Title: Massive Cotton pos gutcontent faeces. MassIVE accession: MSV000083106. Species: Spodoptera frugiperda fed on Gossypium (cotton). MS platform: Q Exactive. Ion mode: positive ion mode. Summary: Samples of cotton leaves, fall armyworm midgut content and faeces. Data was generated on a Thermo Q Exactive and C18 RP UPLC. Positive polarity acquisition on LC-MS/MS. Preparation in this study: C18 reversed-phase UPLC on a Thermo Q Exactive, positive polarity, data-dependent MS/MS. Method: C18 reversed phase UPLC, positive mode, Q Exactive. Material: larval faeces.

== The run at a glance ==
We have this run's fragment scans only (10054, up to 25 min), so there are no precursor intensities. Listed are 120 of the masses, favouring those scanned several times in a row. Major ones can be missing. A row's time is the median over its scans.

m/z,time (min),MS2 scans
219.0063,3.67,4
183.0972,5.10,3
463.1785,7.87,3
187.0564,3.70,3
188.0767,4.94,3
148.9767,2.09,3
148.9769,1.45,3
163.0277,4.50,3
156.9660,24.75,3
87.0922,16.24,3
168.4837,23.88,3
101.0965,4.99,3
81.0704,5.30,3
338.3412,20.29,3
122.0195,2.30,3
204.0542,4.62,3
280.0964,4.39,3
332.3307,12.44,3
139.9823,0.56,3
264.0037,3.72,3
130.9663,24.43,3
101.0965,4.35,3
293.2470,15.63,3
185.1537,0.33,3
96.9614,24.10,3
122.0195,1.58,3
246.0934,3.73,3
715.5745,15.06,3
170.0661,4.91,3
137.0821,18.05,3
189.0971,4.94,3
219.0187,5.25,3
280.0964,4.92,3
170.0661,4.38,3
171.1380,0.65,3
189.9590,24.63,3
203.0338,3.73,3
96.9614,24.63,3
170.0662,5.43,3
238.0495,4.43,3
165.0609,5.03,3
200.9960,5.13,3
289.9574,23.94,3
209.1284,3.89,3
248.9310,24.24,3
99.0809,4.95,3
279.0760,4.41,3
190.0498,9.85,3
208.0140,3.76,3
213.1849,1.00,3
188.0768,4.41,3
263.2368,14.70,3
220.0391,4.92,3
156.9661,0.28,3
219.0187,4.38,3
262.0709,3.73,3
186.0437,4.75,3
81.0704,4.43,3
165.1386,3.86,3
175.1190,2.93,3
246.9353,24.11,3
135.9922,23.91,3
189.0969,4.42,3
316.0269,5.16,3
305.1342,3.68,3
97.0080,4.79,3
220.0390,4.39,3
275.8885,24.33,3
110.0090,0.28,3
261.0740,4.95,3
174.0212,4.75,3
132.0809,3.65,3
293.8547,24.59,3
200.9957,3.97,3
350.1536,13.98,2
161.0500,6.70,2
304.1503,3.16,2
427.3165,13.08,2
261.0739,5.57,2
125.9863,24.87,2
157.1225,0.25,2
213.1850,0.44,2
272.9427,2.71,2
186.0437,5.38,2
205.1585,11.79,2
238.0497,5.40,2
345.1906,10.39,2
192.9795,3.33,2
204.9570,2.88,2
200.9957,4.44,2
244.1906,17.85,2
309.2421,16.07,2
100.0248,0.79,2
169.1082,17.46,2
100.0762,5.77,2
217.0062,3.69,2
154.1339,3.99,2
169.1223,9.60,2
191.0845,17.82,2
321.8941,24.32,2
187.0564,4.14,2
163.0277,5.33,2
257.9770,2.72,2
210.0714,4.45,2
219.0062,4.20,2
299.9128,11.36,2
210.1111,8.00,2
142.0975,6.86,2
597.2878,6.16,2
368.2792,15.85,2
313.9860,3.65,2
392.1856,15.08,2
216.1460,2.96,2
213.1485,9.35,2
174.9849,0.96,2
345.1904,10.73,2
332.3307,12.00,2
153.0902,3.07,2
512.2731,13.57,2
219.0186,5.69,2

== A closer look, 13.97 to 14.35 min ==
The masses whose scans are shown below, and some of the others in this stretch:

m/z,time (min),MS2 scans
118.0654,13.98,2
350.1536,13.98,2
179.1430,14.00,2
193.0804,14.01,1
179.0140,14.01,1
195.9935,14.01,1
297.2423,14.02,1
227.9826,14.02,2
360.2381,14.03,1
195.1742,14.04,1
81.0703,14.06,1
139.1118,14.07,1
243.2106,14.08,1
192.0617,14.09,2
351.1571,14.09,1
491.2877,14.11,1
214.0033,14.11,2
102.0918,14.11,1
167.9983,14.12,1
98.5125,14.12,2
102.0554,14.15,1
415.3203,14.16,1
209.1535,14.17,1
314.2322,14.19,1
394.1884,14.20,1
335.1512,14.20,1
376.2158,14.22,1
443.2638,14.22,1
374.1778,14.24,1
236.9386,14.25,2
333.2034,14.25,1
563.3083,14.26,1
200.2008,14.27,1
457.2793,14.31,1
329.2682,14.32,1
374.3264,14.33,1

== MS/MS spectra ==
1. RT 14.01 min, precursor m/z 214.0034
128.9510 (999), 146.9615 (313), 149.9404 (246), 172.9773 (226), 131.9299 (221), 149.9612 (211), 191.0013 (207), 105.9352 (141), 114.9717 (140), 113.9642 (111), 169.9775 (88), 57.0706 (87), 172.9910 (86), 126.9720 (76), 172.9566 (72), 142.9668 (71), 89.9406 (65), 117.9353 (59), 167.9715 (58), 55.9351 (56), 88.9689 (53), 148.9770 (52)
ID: Likely inorganic or metal-containing ion.

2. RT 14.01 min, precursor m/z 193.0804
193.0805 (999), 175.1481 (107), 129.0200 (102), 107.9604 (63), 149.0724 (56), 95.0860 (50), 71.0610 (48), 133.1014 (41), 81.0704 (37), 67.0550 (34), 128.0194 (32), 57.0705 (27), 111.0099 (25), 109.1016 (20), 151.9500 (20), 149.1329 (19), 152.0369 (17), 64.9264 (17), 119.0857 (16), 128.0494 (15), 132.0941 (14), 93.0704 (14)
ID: Fragments with one fitting formula: 133.1014 C10H13+, 119.0857 C9H11+, 93.0704 C7H9+, 81.0704 C6H9+, 67.0550 C5H7+. No confident formula. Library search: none.

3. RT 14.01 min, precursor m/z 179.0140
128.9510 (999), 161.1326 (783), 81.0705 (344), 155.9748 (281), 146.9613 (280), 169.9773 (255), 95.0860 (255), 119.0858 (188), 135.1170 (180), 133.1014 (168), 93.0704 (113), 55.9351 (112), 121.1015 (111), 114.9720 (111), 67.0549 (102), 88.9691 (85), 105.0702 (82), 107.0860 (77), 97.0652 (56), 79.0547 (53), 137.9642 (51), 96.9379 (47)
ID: Likely inorganic or metal-containing ion. This scan alone may not settle the call.

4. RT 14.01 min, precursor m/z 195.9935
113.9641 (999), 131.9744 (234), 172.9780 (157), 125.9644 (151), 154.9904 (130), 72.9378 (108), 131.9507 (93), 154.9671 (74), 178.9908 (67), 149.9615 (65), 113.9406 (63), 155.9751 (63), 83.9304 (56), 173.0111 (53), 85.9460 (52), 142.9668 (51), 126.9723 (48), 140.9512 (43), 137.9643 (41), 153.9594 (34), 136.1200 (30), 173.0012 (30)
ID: Likely inorganic or metal-containing ion.

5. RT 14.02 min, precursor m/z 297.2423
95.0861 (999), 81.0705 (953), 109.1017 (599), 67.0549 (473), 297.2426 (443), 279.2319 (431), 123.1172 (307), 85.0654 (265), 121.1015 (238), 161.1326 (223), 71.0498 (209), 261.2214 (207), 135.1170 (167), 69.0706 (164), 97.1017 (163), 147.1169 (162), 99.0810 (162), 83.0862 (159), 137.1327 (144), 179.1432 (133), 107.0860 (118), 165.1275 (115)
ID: A weak lead: FA 18:1;O2, C18H34O4, [M+H-H2O]+.
Assigned peaks: 67.0549: C5H7+; 69.0706: C5H9+; 71.0498: C4H7O+; 81.0705: C6H9+; 83.0862: C6H11+; 85.0654: C5H9O+; 95.0861: C7H11+; 97.1017: C7H13+; 99.0810: C6H11O+ loss of C12H22O2; 107.0860: C8H11+ loss of C10H22O3; 109.1017: C8H13+ loss of C10H20O3; 121.1015: C9H13+ loss of C9H20O3; 123.1172: C9H15+ loss of C9H18O3; 135.1170: C10H15+ loss of C8H18O3; 137.1327: C10H17+ loss of C8H16O3; 147.1169: C11H15+; 161.1326: C12H17+; 165.1275: C11H17O+ loss of C7H16O2; 179.1432: C12H19O+ loss of C6H14O2; 261.2214: C18H29O+ loss of 2 H2O; 279.2319: C18H31O2+ loss of H2O; 297.2426: C18H33O3+ precursor

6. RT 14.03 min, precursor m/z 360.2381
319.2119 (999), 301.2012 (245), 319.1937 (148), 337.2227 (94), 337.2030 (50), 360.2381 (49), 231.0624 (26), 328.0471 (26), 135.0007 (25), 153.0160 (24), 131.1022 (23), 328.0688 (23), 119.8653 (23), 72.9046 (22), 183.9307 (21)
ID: Ranked ion formulas (unconfirmed): C18H34NO6+, score 0.51. Assuming C18H34NO6+: fragments: 319.2119 C16H31O6+, 301.2012 C16H29O5+. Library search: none.

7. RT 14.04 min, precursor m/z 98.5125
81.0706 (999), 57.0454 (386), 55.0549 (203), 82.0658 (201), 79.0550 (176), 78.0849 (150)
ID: No confident formula. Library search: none.

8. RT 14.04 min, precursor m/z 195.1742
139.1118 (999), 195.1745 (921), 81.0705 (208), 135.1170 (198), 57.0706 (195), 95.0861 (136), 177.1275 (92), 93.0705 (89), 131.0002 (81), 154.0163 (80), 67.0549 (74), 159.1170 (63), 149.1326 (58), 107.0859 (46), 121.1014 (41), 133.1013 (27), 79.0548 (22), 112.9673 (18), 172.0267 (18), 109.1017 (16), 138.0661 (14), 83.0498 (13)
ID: Composition C13H23O+; not identified further.
Assigned peaks: 57.0706: C4H9+ loss of C9H14O; 67.0549: C5H7+ loss of C8H16O; 81.0705: C6H9+ loss of C7H14O; 93.0705: C7H9+ loss of C6H14O; 95.0861: C7H11+ loss of C6H12O; 107.0859: C8H11+ loss of C5H12O; 121.1014: C9H13+ loss of C4H10O; 135.1170: C10H15+ loss of C3H8O; 139.1118: C9H15O+ loss of C4H8; 149.1326: C11H17+ loss of C2H6O; 195.1745: C13H23O+ precursor

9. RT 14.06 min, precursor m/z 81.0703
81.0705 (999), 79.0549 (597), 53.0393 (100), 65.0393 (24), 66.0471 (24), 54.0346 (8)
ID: Precursor loses C2H4 to 53.0393. Fragments with one fitting formula: 79.0549 C6H7+. No confident formula. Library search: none.

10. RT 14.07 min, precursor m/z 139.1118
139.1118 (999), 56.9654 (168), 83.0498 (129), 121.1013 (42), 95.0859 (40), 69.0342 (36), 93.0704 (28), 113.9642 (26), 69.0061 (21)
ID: C9H15O+; most likely C9H14O as [M+H]+. No structure assigned.
Candidates for C9H14O [M+H]+, with the chance of each: 9% Isophorone, CC1=CC(=O)CC(C)(C)C1; 9% Phorone, CC(C)=CC(=O)C=C(C)C; 9% 2-pentylfuran, CCCCCc1ccco1; 73% not listed
Assigned peaks: 69.0342: C4H5O+ loss of C5H10; 83.0498: C5H7O+ loss of C4H8; 93.0704: C7H9+ loss of C2H6O; 95.0859: C7H11+ loss of C2H4O; 121.1013: C9H13+ loss of H2O; 139.1118: C9H15O+ precursor

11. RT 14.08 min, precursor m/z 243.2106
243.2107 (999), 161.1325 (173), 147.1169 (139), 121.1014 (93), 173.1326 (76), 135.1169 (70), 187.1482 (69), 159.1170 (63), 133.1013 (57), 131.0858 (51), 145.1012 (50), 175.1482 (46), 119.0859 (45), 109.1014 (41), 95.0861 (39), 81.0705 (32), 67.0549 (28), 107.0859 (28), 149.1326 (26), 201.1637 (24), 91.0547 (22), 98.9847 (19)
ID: Composition C18H27+; not identified further.
Assigned peaks: 67.0549: C5H7+ loss of C13H20; 81.0705: C6H9+ loss of C12H18; 91.0547: C7H7+ loss of C11H20; 95.0861: C7H11+ loss of C11H16; 107.0859: C8H11+ loss of C10H16; 109.1014: C8H13+ loss of C10H14; 119.0859: C9H11+ loss of C9H16; 121.1014: C9H13+ loss of C9H14; 131.0858: C10H11+ loss of C8H16; 133.1013: C10H13+ loss of C8H14; 135.1169: C10H15+ loss of C8H12; 145.1012: C11H13+ loss of C7H14; 147.1169: C11H15+ loss of C7H12; 149.1326: C11H17+ loss of C7H10; 159.1170: C12H15+ loss of C6H12; 161.1325: C12H17+ loss of C6H10; 173.1326: C13H17+ loss of C5H10; 175.1482: C13H19+ loss of C5H8; 187.1482: C14H19+ loss of C4H8; 201.1637: C15H21+ loss of C3H6; 243.2107: C18H27+ precursor

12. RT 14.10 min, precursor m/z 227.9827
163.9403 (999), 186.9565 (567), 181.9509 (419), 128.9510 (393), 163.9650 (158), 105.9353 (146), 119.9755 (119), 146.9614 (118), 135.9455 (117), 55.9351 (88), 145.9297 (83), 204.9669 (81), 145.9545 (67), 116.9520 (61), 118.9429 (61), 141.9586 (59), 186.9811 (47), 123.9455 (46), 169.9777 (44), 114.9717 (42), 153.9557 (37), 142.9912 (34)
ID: Likely inorganic or metal-containing ion.

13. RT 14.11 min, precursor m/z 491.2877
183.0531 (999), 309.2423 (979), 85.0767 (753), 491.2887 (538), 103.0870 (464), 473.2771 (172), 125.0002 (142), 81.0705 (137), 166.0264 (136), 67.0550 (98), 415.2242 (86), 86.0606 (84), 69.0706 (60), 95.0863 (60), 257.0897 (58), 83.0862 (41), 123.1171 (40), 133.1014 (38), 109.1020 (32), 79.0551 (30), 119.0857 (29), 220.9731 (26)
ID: Ranked ion formulas (unconfirmed): C23H44N2O7P+, score 0.55; C28H40N2NaO4+, score 0.17. Top candidate: [M+H]+ of C23H43N2O7P. Assuming C23H44N2O7P+: fragment formulas: 415.2242 C21H36O6P+, 309.2423 C19H33O3+, 257.0897 C7H18N2O6P+, 183.0531 C4H12N2O4P+, 166.0264 C4H9NO4P+, 125.0002 C2H6O4P+, 123.1171 C9H15+, 103.0870 C4H11N2O+, 95.0863 C7H11+, 86.0606 C4H8NO+, 85.0767 C4H9N2+, 83.0862 C6H11+, 81.0705 C6H9+, 69.0706 C5H9+, 67.0550 C5H7+. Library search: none.

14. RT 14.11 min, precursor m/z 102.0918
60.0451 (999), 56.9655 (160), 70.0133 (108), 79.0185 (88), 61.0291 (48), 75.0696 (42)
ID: Precursor loses C3H6 to 60.0451. Fragments with one fitting formula: 60.0451 C2H6NO+. No confident formula. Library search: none.

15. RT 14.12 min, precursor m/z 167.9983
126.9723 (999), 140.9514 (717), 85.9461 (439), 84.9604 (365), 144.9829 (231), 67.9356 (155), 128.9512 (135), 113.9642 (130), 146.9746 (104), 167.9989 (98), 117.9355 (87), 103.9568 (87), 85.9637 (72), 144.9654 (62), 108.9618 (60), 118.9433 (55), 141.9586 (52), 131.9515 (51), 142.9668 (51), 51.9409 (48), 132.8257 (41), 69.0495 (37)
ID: Likely inorganic or metal-containing ion.

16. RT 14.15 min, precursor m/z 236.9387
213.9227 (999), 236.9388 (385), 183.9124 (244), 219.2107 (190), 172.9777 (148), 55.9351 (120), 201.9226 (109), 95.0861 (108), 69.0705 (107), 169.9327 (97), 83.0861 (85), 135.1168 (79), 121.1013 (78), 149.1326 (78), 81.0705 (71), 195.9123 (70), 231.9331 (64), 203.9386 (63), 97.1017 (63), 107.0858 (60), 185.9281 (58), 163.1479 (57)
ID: Likely inorganic or metal-containing ion.

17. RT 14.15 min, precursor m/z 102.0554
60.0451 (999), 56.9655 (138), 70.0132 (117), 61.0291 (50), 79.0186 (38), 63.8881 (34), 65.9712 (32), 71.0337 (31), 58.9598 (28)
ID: Composition C4H8NO2+; not identified further.
Assigned peaks: 60.0451: C2H6NO+ loss of C2H2O; 61.0291: C2H5O2+ loss of C2H3N

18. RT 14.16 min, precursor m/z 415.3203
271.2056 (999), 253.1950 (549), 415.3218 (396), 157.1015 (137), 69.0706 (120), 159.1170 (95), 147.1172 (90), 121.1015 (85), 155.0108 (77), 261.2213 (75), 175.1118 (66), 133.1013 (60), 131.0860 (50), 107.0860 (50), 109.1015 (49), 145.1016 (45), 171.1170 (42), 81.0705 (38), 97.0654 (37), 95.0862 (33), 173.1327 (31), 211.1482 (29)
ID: [M+H]+ of diosgenin (C27H42O3); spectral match. CC1CCC2(OC1)OC1CC3C4CC=C5CC(O)CCC5(C)C4CCC3(C)C1C2C. (Lipids and lipid-like molecules > Prenol lipids).
Assigned peaks: 69.0706: C5H9+; 95.0862: C7H11+; 107.0860: C8H11+; 109.1015: C8H13+; 121.1015: C9H13+; 133.1013: C10H13+; 145.1016: C11H13+; 147.1172: C11H15+; 157.1015: C12H13+; 159.1170: C12H15+; 171.1170: C13H15+; 175.1118: C12H15O+; 253.1950: C19H25+ loss of C8H18O3; 271.2056: C19H27O+ loss of C8H16O2; 415.3218: C27H43O3+ precursor

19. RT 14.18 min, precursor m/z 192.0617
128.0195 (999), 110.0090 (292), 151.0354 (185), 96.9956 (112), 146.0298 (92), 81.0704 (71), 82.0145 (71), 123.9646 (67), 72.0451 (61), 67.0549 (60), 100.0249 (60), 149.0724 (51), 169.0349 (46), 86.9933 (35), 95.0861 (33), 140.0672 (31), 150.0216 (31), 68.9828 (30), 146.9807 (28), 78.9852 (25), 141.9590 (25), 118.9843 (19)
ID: Fragments with one fitting formula: 81.0704 C6H9+. No confident formula. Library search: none.

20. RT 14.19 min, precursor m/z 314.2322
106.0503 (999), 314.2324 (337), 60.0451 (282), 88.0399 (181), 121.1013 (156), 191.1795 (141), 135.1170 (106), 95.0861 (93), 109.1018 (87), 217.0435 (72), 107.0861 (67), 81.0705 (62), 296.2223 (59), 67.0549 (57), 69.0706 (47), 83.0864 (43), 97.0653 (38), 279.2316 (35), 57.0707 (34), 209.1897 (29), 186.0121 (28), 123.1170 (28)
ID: Composition C17H32NO4+; not identified further. Likely class: Carboxylic acids and derivatives.
Assigned peaks: 60.0451: C2H6NO+; 67.0549: C5H7+; 69.0706: C5H9+; 81.0705: C6H9+; 83.0864: C6H11+; 88.0399: C3H6NO2+; 95.0861: C7H11+; 106.0503: C3H8NO3+; 107.0861: C8H11+; 109.1018: C8H13+; 121.1013: C9H13+ loss of C8H19NO4; 135.1170: C10H15+ loss of C7H17NO4; 191.1795: C14H23+ loss of C3H9NO4; 296.2223: C17H30NO3+ loss of H2O; 314.2324: C17H32NO4+ precursor

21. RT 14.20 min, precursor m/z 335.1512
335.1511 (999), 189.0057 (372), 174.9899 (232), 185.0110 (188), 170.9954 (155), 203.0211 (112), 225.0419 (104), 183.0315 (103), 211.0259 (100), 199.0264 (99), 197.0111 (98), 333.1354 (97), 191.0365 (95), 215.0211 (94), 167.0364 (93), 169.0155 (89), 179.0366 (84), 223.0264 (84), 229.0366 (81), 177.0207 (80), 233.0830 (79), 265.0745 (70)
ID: Probably not a sample metabolite as such: nickel adduct ion, NiC16H27N3O+.

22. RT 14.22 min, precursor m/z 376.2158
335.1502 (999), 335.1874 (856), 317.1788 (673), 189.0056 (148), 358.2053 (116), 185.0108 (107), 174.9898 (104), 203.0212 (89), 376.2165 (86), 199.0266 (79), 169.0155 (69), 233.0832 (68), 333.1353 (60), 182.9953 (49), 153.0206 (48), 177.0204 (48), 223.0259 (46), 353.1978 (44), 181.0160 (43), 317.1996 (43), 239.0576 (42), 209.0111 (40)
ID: Probably not a sample metabolite as such: calcium adduct ion, CaC17H37N2O2Cl+.

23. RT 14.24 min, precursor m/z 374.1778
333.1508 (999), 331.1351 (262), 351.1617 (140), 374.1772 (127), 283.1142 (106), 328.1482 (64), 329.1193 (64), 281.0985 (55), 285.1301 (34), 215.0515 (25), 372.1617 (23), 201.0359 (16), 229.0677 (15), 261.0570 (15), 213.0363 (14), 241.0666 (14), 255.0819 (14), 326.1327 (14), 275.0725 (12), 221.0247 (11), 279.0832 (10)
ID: Likely metal adduct ion.

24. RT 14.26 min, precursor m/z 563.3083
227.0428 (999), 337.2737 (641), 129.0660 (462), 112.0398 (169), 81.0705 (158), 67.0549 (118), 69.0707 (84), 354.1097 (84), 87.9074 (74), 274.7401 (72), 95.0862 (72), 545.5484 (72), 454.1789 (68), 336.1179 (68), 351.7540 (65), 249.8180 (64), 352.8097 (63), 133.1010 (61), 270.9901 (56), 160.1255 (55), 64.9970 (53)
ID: Fragments with one fitting formula: 129.0660 C5H9N2O2+, 112.0398 C5H6NO2+, 95.0862 C7H11+, 81.0705 C6H9+, 69.0707 C5H9+, 67.0549 C5H7+. No confident formula. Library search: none.

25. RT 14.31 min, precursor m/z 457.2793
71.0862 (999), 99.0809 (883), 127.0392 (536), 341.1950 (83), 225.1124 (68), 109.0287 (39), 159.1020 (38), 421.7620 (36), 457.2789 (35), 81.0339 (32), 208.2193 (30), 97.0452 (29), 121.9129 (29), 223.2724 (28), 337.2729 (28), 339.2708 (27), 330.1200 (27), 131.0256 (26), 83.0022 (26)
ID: Composition C24H41O8+; not identified further.
Assigned peaks: 71.0862: C5H11+; 99.0809: C6H11O+; 127.0392: C6H7O3+; 225.1124: C12H17O4+; 457.2789: C24H41O8+ precursor

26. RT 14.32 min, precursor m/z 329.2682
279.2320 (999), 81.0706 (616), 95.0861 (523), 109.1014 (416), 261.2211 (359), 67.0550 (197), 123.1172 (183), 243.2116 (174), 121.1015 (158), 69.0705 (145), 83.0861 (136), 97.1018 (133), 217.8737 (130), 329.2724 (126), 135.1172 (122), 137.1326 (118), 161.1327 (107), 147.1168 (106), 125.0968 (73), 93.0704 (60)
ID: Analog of 8-hydroxy-8-(3-octyloxiran-2-yl)octanoic acid (CCCCCCCCC1OC1C(O)CCCCCCC(=O)O); mass difference +14.0157, +CH2. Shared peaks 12, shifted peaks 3. That gives C19H36O4 ([M+H]+). The formula is firmer than the structure.
Assigned peaks: 67.0550: C5H7+; 69.0705: C5H9+; 81.0706: C6H9+; 83.0861: C6H11+; 93.0704: C7H9+; 95.0861: C7H11+; 97.1018: C7H13+; 109.1014: C8H13+; 121.1015: C9H13+; 123.1172: C9H15+; 125.0968: C8H13O+; 135.1172: C10H15+; 137.1326: C10H17+ loss of C9H20O4; 147.1168: C11H15+; 261.2211: C18H29O+; 279.2320: C18H31O2+; 329.2724: C19H37O4+ precursor

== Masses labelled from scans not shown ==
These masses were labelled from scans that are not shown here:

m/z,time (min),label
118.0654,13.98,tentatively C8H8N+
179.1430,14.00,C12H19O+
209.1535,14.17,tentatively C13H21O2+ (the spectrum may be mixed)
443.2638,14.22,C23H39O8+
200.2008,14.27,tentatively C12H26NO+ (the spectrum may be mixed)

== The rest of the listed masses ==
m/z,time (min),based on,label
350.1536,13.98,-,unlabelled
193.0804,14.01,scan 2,unlabelled
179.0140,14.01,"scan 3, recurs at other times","probably an inorganic or metal-containing ion (perhaps background, or a peak's tail)"
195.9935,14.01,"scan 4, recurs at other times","probably an inorganic or metal-containing ion (perhaps background, or a peak's tail)"
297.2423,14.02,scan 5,"tentatively FA 18:1;O2, C18H34O4 [M+H-H2O]+"
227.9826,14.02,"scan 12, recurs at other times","probably an inorganic or metal-containing ion (perhaps background, or a peak's tail)"
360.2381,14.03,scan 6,unlabelled
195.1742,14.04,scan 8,C13H23O+
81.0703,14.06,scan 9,unlabelled
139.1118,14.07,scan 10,probably C9H14O [M+H]+
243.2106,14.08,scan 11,C18H27+
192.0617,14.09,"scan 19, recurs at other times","unlabelled (perhaps background, or a peak's tail)"
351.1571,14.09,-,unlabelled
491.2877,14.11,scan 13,unlabelled
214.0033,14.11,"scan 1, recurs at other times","probably an inorganic or metal-containing ion (perhaps background, or a peak's tail)"
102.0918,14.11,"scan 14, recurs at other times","unlabelled (perhaps background, or a peak's tail)"
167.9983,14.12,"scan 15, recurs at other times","probably an inorganic or metal-containing ion (perhaps background, or a peak's tail)"
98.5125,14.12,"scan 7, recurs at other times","unlabelled (perhaps background, or a peak's tail)"
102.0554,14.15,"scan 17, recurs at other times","C4H8NO2+ (perhaps background, or a peak's tail)"
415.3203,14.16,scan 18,"putatively diosgenin, C27H42O3 [M+H]+"
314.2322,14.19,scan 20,C17H32NO4+
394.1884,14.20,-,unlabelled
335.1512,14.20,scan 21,probably a nickel adduct ion
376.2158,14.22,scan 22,probably a calcium adduct ion
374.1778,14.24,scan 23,probably a metal adduct ion
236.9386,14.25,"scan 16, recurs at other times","probably an inorganic or metal-containing ion (perhaps background, or a peak's tail)"
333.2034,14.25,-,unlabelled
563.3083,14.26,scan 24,unlabelled
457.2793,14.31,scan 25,C24H41O8+
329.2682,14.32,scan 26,probably C19H36O4 [M+H]+
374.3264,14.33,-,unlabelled